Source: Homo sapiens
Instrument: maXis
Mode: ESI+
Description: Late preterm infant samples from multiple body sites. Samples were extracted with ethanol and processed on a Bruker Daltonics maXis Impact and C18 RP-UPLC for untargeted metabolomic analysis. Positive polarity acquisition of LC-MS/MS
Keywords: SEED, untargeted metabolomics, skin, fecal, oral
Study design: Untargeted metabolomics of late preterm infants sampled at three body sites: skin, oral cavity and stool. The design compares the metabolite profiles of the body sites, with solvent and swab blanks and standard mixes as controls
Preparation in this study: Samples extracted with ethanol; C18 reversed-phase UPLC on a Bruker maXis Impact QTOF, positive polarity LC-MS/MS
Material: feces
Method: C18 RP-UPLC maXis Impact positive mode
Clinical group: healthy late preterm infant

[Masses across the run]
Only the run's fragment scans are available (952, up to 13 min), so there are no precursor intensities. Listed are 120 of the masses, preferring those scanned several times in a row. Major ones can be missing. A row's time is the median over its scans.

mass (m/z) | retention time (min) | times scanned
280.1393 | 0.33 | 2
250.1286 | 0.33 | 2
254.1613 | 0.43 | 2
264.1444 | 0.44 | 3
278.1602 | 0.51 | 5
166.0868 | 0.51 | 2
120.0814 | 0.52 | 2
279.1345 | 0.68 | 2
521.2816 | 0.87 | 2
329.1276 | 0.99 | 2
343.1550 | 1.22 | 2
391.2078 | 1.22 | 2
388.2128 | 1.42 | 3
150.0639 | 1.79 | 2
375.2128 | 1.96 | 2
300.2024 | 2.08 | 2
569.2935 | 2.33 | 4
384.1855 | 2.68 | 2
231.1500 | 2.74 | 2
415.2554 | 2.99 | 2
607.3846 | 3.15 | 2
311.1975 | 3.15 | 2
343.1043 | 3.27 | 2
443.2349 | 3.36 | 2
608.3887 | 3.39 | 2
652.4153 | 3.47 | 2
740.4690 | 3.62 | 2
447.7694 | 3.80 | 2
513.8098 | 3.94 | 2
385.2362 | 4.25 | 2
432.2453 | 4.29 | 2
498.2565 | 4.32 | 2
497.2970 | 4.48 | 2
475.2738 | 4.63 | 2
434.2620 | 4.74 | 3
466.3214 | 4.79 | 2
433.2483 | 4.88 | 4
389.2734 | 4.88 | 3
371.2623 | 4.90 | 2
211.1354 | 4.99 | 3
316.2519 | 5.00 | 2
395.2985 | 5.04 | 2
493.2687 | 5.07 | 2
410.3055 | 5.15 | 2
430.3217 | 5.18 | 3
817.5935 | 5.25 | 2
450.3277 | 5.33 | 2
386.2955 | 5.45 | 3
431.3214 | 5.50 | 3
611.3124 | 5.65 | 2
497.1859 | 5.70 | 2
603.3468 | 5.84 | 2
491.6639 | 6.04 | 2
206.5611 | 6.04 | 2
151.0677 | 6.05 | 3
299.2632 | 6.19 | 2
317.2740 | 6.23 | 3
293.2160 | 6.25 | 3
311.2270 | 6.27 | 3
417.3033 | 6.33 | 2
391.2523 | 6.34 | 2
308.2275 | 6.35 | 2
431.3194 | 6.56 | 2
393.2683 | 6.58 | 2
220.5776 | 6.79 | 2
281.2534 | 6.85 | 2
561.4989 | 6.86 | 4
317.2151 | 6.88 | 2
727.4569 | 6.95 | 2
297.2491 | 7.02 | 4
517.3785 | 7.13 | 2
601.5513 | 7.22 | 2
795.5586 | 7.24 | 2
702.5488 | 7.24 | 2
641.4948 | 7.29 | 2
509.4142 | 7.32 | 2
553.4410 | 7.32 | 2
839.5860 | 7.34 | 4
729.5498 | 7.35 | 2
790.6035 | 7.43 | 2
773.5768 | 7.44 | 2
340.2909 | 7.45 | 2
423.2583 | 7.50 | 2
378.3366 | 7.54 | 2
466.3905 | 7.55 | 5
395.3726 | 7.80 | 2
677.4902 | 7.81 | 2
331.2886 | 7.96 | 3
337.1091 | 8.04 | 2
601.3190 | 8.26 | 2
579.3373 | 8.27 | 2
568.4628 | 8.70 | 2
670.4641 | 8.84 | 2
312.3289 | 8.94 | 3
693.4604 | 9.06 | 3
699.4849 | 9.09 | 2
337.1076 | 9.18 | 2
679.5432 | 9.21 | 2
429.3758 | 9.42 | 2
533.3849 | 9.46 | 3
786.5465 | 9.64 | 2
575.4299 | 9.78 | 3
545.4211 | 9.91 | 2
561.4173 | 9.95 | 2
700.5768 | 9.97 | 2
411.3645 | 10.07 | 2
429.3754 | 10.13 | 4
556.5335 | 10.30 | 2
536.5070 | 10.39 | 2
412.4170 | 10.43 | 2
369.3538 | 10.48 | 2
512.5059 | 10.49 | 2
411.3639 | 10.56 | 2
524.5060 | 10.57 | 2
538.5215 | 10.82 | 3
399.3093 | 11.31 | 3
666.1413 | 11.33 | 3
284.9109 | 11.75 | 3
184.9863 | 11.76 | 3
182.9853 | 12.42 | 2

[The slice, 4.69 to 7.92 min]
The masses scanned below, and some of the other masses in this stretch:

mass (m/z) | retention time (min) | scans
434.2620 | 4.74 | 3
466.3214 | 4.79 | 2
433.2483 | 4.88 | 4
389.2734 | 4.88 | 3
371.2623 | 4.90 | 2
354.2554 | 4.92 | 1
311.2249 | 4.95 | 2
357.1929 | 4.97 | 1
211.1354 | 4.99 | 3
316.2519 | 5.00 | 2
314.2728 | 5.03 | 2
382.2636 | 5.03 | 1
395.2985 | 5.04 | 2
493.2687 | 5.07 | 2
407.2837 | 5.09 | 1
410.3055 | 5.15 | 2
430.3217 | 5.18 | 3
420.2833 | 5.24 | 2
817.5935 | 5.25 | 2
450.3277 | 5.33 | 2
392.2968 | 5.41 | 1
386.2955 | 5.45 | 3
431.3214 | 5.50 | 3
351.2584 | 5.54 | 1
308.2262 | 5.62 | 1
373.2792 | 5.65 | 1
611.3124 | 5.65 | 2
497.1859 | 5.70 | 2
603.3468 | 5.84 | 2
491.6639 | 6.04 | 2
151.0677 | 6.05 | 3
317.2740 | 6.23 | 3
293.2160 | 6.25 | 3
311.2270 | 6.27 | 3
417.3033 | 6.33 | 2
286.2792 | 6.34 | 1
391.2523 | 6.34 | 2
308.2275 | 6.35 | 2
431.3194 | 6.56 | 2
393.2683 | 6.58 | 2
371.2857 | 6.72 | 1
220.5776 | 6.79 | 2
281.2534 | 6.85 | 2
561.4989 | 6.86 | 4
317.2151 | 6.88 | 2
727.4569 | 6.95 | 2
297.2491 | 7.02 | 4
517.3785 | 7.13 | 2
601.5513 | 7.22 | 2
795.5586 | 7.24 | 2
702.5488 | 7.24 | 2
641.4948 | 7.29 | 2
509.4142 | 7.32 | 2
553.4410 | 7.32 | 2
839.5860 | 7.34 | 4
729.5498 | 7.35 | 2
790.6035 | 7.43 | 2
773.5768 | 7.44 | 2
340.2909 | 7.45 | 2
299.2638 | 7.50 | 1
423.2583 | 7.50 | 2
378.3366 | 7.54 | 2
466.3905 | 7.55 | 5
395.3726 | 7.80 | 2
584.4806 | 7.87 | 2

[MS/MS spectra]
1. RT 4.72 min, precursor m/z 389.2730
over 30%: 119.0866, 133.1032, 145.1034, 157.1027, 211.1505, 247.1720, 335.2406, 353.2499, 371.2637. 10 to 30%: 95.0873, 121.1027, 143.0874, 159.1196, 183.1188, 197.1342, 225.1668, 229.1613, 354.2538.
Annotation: Losses from the precursor: H2O to 371.2637, 3 H2O to 335.2406. C24H37O4+; most likely C24H40O6 as [M+H-2H2O]+. No structure assigned. Confidence 0.81.
Structure candidates, most likely first:
- 3beta,7alpha,12alpha-Trihydroxychol-5-en-24-oic Acid, CC(CCC(=O)O)C1CCC2C3C(O)C=C4CC(O)CCC4(C)C3CC(O)C12C as [M+H-H2O]+: 0.11
- CC(CCC(=O)O)C1CCC2C3C(O)C(O)C4CC(O)CCC4(C)C3CC(O)C12C as [M+H-2H2O]+: 0.05
- CC(CCC(=O)O)C1CCC2C3C(=O)C(O)C4CC(O)CCC4(C)C3CCC12C as [M+H-H2O]+: 0.04
- not listed: 0.80

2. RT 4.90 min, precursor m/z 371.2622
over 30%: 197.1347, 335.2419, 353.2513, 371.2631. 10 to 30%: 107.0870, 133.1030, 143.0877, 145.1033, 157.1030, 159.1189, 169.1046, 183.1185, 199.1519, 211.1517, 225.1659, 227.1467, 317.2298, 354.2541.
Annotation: Losses from the precursor: H2O to 353.2513, 2 H2O to 335.2419, 3 H2O to 317.2298. C24H35O3+; most likely C24H38O5 as [M+H-2H2O]+. No structure assigned. Confidence 0.78. Class: Steroids and steroid derivatives.
Structure candidates for C24H38O5 [M+H-2H2O]+, most likely first:
- CC(CCC(=O)O)C1CCC2C3C(=CC(O)C12C)C1(C)CCC(O)CC1CC3O: 0.12
- CC(CCC(=O)O)C1CCC2C3C(=O)C(O)C4CC(O)CCC4(C)C3CCC12C: 0.10
- CC(CCC(=O)O)C1CCC2C3C(O)C=C4CC(O)CCC4(C)C3C(O)CC12C: 0.03
- not listed: 0.75

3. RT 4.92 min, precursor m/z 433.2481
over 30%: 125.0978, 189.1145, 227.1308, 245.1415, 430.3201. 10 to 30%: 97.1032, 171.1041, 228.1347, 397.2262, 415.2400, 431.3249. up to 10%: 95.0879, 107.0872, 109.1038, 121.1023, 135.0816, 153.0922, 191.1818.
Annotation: Probably not a sample metabolite as such: magnesium adduct ion, MgC18H39N3O5S+. Confidence 0.54.

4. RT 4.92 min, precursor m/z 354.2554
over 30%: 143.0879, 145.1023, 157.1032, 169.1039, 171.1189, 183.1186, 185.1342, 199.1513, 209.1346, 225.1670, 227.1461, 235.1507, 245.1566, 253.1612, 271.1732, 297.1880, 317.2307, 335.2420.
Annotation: Low-mass fragments fit 171.1189 C13H15+, 157.1032 C12H13+, 145.1023 C11H13+. Formula: undetermined. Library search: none.

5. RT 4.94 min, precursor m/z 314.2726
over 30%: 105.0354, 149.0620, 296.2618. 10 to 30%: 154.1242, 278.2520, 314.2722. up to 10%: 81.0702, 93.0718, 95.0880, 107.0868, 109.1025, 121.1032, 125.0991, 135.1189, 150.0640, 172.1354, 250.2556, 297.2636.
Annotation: Losses from the precursor: H2O to 296.2618, 2 H2O to 278.2520. Ion formula probably C18H36NO3+. This scan alone may not settle the call.

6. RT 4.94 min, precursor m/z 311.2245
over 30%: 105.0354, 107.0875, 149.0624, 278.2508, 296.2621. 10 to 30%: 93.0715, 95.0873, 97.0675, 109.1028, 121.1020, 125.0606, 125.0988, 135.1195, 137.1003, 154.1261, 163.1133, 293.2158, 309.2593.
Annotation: Losses from the precursor: H2O to 293.2158. The ion is C18H31O4+. This scan alone may not settle the call. Some main peaks are unassigned, so the spectrum may be mixed.

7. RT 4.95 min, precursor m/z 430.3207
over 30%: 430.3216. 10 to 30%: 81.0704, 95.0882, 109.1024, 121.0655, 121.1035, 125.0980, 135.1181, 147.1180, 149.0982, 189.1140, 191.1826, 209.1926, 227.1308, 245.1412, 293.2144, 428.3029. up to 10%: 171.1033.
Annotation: Low-mass fragments fit 149.0982 C10H13O+, 135.1181 C10H15+, 125.0980 C8H13O+, 109.1024 C8H13+, 81.0704 C6H9+. Formula: undetermined. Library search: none.

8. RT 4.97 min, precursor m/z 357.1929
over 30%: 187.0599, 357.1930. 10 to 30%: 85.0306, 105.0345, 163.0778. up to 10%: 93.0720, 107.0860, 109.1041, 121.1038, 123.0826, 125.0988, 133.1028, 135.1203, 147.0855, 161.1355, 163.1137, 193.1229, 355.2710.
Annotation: Ion formula probably C18H29O7+. The call may need more than this one scan.

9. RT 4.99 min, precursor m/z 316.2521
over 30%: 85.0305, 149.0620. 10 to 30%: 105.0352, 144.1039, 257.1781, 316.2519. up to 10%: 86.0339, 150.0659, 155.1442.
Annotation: Losses from the precursor: C3H9N to 257.1781. The ion is C17H34NO4+. Confidence 1.00.

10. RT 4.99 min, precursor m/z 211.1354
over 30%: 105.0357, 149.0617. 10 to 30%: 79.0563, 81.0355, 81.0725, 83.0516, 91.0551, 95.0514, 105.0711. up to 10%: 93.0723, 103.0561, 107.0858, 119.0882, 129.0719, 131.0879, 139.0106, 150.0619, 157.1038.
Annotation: The ion is C12H19O3+. This scan alone may not settle the call. Some main peaks are unassigned, so the spectrum may be mixed.

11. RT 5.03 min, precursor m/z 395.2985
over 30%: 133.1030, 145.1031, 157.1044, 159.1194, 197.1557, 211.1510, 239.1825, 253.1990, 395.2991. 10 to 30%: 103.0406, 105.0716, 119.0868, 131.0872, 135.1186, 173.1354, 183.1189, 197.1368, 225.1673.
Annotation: Ion formula probably C27H39O2+. This scan alone may not settle the call. Confidence 0.64.

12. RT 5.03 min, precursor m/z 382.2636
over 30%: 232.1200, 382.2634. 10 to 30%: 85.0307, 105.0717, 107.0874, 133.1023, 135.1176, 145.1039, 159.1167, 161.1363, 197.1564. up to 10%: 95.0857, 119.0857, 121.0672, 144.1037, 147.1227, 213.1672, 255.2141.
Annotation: Ion formula probably C21H36NO5+. This scan alone may not settle the call. Confidence 0.81.

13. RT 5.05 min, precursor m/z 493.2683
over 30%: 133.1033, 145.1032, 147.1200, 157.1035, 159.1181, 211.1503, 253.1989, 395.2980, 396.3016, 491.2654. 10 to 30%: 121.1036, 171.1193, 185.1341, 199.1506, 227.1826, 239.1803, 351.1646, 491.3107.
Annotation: Low-mass fragments fit 171.1193 C13H15+, 159.1181 C12H15+, 145.1032 C11H13+. Formula: undetermined. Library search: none.

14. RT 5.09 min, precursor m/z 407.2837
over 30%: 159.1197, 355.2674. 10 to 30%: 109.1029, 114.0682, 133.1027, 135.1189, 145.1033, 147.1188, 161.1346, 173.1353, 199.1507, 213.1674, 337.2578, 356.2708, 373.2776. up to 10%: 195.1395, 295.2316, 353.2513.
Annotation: The ion is C24H39O5+. Some main peaks are unassigned, so the spectrum may be mixed.

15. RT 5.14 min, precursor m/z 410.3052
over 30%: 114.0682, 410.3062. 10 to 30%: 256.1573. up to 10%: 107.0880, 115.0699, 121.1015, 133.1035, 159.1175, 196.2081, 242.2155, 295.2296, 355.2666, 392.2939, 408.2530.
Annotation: Low-mass fragments fit 159.1175 C12H15+. Formula candidates: C20H45NO5P+, score 0.23. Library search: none.

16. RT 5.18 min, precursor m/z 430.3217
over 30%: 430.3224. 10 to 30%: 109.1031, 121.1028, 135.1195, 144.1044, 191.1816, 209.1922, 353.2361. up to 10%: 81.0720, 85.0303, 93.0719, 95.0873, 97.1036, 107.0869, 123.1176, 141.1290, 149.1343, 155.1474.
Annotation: The ion is C23H44NO6+. Confidence 0.95.

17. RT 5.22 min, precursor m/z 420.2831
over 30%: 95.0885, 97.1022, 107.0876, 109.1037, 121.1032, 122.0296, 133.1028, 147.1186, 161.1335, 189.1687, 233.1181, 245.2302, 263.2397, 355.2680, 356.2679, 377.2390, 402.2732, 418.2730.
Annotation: Losses from the precursor: H2O to 402.2732, CH2O2 + H2O to 356.2679. Ion formula probably C21H42NO5S+. This scan alone may not settle the call.

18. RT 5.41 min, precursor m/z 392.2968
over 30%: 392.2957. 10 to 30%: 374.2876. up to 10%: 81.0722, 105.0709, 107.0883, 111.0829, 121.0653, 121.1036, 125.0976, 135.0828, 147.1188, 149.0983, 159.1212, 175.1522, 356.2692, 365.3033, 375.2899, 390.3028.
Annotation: Losses from the precursor: H2O to 374.2876. Ion formula probably C27H38NO+.

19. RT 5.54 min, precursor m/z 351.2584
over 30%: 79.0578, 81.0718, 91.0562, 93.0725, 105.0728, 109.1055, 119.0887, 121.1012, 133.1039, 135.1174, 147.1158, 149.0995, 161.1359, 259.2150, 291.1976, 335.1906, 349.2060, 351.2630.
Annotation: Low-mass fragments fit 135.1174 C10H15+. Formula: undetermined. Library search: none.

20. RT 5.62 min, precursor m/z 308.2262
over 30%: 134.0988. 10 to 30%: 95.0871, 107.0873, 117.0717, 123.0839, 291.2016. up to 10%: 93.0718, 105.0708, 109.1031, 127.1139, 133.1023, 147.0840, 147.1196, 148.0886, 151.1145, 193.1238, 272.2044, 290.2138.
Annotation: Losses from the precursor: NH3 to 291.2016. Low-mass fragments fit 109.1031 C8H13+, 107.0873 C8H11+, 105.0708 C8H9+, 95.0871 C7H11+. Formula: undetermined. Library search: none.

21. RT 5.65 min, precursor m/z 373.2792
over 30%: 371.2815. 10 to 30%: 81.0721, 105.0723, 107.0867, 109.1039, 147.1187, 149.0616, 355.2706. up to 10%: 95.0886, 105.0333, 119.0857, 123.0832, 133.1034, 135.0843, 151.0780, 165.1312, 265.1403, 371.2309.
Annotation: Losses from the precursor: H2O to 355.2706. Low-mass fragments fit 147.1187 C11H15+, 107.0867 C8H11+. Formula: undetermined. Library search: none.

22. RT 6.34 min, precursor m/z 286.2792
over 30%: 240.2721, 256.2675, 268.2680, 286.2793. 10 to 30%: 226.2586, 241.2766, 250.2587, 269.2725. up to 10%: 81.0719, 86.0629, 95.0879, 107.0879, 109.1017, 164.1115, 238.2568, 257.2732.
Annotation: Losses from the precursor: H2O to 268.2680, 2 H2O to 250.2587, C2H4O2 to 226.2586. Formula: undetermined. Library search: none.

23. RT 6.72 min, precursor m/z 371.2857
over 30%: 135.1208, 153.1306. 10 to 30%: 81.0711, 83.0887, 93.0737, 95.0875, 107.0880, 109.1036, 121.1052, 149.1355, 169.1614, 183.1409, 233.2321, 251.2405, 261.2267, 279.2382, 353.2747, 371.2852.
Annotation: Losses from the precursor: H2O to 353.2747. Low-mass fragments fit 81.0711 C6H9+. Formula: undetermined. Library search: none.

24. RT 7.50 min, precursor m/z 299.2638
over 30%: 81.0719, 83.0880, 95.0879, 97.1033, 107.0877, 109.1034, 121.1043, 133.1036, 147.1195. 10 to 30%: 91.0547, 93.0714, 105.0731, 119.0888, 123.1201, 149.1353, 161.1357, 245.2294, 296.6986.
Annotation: Low-mass fragments fit 93.0714 C7H9+, 91.0547 C7H7+. Formula: undetermined. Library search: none.

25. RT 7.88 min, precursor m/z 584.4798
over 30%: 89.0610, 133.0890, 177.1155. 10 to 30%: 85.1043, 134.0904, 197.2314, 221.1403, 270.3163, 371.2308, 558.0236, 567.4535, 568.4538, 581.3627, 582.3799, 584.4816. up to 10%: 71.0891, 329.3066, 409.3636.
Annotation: Losses from the precursor: NH3 to 567.4535. Ion formula probably C30H66NO9+. This scan alone may not settle the call. Confidence 0.51.

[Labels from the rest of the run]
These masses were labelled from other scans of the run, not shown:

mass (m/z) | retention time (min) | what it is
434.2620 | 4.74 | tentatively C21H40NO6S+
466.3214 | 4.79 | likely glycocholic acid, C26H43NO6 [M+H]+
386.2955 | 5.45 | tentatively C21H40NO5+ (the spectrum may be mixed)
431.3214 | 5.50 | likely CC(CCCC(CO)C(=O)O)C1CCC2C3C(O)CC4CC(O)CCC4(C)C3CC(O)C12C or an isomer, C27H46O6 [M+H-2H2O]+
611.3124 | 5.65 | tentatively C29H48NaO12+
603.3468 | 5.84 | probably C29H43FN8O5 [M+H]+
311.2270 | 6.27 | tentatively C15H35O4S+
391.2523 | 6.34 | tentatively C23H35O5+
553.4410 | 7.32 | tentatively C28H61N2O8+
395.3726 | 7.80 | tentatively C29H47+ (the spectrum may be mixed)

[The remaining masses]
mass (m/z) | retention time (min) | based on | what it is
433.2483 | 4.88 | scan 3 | probably a magnesium adduct ion
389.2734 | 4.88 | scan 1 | probably C24H40O6 [M+H-2H2O]+
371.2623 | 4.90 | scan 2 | probably C24H38O5 [M+H-2H2O]+
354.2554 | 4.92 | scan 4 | not assigned
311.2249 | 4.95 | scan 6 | probably C18H31O4+ (the spectrum may be mixed)
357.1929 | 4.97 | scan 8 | tentatively C18H29O7+
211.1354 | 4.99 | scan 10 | probably C12H19O3+ (the spectrum may be mixed)
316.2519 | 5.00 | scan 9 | C17H34NO4+
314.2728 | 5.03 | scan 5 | tentatively C18H36NO3+
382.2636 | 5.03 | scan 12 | tentatively C21H36NO5+
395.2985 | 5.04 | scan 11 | tentatively C27H39O2+
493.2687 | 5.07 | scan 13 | not assigned
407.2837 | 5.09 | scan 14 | probably C24H39O5+ (the spectrum may be mixed)
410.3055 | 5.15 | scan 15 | not assigned
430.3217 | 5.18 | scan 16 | C23H44NO6+
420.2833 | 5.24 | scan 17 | tentatively C21H42NO5S+
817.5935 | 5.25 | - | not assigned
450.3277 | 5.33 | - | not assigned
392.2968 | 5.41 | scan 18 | tentatively C27H38NO+
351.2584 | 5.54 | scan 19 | not assigned
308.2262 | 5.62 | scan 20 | not assigned
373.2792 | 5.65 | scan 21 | not assigned
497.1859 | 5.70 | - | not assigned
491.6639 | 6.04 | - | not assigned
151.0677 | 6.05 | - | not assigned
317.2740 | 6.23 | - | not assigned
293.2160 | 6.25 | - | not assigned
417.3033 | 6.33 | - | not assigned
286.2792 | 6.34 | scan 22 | not assigned
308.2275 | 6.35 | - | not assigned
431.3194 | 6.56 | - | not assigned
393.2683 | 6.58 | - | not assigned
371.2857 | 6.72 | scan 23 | not assigned
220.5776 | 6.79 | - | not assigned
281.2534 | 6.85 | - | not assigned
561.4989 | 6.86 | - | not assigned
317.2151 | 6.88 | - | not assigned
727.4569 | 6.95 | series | likely a PEG-type polymer or detergent, one of a series with steps of C2H4O
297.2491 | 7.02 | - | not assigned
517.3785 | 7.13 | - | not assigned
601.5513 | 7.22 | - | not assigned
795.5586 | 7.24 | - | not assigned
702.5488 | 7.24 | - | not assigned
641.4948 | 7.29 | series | likely a PEG-type polymer or detergent, one of a series with steps of C2H4O
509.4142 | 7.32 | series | likely a PEG-type polymer or detergent, one of a series with steps of C2H4O
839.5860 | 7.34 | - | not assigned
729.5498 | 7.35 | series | likely a PEG-type polymer or detergent, one of a series with steps of C2H4O
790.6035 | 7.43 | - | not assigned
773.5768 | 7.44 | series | likely a PEG-type polymer or detergent, one of a series with steps of C2H4O
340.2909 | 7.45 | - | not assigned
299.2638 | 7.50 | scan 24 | not assigned
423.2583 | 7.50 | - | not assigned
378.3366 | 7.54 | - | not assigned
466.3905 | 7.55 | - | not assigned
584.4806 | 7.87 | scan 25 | tentatively C30H66NO9+